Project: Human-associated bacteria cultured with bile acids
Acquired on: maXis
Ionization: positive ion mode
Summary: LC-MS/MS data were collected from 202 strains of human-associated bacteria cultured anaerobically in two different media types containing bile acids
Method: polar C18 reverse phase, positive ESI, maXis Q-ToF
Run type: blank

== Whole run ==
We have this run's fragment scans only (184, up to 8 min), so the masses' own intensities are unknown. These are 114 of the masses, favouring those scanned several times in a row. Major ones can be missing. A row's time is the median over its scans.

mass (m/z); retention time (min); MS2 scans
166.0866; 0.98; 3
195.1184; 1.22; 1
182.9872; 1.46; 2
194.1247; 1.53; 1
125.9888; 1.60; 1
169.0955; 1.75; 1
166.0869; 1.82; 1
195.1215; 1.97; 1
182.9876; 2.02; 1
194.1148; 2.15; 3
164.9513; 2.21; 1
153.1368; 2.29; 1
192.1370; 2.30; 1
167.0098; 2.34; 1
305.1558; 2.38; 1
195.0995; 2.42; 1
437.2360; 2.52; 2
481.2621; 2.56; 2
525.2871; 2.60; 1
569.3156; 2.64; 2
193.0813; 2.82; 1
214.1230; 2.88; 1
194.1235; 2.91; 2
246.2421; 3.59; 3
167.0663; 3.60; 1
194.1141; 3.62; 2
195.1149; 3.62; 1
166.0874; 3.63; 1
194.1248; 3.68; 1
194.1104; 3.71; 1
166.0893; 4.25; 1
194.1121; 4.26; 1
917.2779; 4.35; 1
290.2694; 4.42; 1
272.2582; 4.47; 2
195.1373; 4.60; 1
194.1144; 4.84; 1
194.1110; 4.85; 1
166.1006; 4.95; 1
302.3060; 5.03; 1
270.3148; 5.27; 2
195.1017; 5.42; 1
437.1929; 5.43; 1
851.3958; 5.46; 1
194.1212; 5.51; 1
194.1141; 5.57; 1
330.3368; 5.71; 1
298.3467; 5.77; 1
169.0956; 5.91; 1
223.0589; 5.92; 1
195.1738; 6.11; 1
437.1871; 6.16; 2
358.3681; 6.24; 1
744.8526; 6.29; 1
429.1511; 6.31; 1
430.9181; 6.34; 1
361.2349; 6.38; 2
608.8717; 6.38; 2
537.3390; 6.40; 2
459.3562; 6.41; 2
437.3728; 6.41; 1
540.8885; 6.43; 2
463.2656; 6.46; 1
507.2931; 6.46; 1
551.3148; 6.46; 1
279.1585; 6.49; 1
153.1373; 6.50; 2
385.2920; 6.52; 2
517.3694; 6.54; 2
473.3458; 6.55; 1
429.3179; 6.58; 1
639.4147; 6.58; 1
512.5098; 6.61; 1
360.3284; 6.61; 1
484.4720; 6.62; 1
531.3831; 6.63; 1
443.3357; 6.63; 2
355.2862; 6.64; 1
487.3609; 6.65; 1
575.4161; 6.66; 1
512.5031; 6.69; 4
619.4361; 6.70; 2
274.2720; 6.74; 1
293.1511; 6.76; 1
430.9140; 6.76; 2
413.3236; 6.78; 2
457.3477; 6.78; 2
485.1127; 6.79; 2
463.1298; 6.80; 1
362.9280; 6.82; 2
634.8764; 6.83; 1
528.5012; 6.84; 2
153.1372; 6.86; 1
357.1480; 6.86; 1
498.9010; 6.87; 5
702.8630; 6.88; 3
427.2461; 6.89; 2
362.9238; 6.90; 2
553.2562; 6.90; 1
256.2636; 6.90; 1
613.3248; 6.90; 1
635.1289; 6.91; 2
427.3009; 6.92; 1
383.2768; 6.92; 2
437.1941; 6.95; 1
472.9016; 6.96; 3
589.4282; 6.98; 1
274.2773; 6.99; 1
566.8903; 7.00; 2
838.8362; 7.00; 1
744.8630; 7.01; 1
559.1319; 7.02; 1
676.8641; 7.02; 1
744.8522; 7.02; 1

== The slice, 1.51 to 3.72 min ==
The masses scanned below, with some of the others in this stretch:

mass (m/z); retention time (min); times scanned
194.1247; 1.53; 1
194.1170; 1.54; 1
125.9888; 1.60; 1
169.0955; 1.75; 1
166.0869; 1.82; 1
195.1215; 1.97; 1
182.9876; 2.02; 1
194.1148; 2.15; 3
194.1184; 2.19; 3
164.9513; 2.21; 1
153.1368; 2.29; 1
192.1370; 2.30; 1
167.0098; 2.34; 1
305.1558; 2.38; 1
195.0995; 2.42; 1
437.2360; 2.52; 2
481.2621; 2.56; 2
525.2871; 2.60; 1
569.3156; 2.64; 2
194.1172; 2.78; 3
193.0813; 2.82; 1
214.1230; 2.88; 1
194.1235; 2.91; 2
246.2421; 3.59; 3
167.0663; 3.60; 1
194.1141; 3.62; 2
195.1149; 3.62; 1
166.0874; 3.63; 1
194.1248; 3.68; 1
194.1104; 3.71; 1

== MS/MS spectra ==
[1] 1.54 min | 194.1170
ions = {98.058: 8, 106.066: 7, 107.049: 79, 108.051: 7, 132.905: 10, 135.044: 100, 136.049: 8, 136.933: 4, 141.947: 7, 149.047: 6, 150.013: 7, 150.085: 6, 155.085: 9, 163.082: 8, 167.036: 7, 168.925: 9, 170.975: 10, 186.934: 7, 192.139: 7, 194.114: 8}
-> Ion formula C11H16NO2+; adduct and structure open. This scan alone may not settle the call. (p = 0.98).
Peak assignments:
  135.044 C8H7O2+ (C3H9N lost)
  107.049 C7H7O+ (C4H9NO lost)
  106.066 C7H8N+ (C4H8O2 lost)

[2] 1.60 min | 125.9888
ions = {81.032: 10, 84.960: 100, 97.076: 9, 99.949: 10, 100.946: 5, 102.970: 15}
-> Reads as inorganic or metal-containing ion. (p = 0.80)

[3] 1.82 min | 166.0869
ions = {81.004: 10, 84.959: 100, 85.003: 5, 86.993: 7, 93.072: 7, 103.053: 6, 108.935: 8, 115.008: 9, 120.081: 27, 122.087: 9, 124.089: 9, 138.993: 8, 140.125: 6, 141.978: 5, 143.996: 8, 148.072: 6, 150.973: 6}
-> C9H12NO2+; most likely C9H11NO2 as [M+H]+. No structure assigned. Some main peaks are unassigned, so the spectrum may be mixed.

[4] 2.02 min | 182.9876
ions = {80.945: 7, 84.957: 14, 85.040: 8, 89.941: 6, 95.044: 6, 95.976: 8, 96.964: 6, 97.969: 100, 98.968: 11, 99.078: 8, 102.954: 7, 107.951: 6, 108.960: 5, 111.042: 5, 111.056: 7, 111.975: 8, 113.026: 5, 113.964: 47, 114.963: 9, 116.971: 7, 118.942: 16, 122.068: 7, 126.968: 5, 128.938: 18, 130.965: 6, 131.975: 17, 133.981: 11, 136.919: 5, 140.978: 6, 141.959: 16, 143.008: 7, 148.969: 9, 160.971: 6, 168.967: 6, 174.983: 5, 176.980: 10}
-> Tentative composition C9H4NaOS+. Some main peaks are unassigned, so the spectrum may be mixed.

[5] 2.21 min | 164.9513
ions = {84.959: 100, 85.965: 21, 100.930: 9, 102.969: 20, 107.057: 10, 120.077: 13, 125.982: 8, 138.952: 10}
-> Reads as inorganic or metal-containing ion. (p = 0.65)

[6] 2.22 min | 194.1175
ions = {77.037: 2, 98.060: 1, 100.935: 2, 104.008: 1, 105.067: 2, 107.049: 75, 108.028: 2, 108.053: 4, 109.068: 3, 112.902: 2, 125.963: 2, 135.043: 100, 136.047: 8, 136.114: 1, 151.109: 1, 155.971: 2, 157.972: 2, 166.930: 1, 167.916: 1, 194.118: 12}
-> Ion formula C11H16NO2+; adduct and structure open. This scan alone may not settle the call.

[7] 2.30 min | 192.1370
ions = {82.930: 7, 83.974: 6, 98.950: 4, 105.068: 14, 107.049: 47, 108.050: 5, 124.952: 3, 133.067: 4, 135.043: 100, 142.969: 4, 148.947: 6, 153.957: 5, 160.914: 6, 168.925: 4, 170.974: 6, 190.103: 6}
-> Ion formula C12H18NO+; adduct and structure open. This scan alone may not settle the call. Some main peaks are unassigned, so the spectrum may be mixed.

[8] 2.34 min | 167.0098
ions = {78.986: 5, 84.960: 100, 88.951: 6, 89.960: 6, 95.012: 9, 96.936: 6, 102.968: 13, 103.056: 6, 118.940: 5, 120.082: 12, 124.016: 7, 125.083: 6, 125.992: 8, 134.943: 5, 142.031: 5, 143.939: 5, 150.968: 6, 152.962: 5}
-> Reads as inorganic or metal-containing ion. (p = 0.80)

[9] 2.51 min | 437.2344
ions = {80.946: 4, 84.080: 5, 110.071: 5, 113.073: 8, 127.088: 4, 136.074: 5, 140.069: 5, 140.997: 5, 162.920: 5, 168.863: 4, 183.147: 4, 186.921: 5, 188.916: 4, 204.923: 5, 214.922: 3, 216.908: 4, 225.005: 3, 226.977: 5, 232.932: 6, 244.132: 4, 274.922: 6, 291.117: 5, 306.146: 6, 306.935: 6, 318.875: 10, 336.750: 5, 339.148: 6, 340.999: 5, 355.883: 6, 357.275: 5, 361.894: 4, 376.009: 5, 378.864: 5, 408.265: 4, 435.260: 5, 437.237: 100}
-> Tentative composition C19H34N4NaO6+. Another ion of the same compound would help confirm this.

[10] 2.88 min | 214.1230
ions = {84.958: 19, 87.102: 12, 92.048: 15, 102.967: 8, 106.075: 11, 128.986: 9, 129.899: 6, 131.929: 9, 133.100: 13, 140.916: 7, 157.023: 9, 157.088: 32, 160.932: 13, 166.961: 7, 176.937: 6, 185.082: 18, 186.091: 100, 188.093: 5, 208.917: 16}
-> C14H16NO+; most likely C14H15NO as [M+H]+. No structure assigned. (p = 0.91).
Peak assignments:
  186.091 C12H12NO+ (C2H4 lost)
  157.088 C11H11N+•
  133.100 C10H13+ (C4H3NO lost)

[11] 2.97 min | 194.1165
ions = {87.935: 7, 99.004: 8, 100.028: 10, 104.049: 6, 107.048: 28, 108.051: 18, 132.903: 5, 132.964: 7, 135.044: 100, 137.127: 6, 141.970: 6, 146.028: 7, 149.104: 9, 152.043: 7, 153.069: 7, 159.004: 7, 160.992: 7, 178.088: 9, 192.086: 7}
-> Ion formula C11H16NO2+; adduct and structure open. This scan alone may not settle the call. (p = 0.94).
Possible structures (probability):
  (4-carboxyphenyl)methyl-trimethylazanium, C[N+](C)(C)Cc1ccc(C(=O)O)cc1 as [M]+ (11%)
  2-phenyl-2-(trimethylazaniumyl)acetate, C[N+](C)(C)C(C(=O)[O-])c1ccccc1 as [M+H]+ (3%)
  C[N+](C)(C)CC(=O)c1ccc(O)cc1 as [M]+ (in silico) (3%)
  other (83%)
Peak assignments:
  135.044 C8H7O2+ (C3H9N lost)
  107.048 C7H7O+ (C4H9NO lost)
  104.049 C7H6N+ (C4H10O2 lost)

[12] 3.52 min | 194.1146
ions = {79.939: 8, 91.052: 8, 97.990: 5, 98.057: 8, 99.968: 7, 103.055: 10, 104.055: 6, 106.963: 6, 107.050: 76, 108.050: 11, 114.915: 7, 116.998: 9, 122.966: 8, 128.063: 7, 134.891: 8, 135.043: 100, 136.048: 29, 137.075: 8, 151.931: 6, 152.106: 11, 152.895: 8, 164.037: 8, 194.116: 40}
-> No annotation.

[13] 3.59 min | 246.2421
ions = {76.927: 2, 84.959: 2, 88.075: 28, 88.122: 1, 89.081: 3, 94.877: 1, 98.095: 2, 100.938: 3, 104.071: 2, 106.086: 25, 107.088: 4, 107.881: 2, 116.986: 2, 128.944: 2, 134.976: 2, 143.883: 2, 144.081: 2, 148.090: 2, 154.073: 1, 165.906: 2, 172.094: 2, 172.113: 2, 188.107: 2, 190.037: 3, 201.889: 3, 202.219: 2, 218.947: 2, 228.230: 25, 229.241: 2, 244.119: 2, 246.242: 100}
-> Ion formula C14H32NO2+; adduct and structure open. This scan alone may not settle the call. (p = 0.97)

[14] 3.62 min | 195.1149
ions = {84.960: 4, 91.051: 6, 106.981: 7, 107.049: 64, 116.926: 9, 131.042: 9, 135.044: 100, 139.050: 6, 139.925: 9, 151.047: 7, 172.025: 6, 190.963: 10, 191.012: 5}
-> Unknown.

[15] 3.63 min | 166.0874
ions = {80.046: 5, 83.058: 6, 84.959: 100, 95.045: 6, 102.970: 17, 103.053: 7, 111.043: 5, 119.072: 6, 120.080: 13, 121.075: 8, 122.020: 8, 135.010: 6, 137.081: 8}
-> Tentative composition C9H12NO2+. This scan alone may not settle the call. Some main peaks are unassigned, so the spectrum may be mixed.

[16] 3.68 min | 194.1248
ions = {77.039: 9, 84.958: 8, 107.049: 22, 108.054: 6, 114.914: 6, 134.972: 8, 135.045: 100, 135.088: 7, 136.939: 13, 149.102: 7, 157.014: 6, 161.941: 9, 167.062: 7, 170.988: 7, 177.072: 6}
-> Unknown.

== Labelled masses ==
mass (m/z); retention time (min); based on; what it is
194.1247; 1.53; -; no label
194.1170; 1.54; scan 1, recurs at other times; probably C11H16NO2+ (perhaps background, or a peak's tail)
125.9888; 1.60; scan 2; probably an inorganic or metal-containing ion
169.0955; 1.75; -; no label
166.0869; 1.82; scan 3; probably C9H11NO2 [M+H]+ (the spectrum may be mixed)
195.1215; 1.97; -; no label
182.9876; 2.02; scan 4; tentatively C9H4NaOS+ (the spectrum may be mixed)
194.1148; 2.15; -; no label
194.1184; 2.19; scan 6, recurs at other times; probably C11H16NO2+ (perhaps background, or a peak's tail)
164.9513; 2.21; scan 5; probably an inorganic or metal-containing ion
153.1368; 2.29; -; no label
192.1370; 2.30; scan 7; probably C12H18NO+ (the spectrum may be mixed)
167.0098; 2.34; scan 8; probably an inorganic or metal-containing ion
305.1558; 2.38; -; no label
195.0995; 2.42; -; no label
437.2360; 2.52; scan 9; tentatively C19H34N4NaO6+
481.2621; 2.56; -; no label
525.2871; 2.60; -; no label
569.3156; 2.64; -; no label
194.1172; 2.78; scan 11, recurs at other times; probably C11H16NO2+ (perhaps background, or a peak's tail)
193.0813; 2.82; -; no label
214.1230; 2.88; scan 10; probably C14H15NO [M+H]+
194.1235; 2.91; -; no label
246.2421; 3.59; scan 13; probably C14H32NO2+
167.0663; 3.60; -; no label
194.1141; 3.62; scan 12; no label
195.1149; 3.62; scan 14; no label
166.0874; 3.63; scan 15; tentatively C9H12NO2+ (the spectrum may be mixed)
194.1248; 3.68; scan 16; no label
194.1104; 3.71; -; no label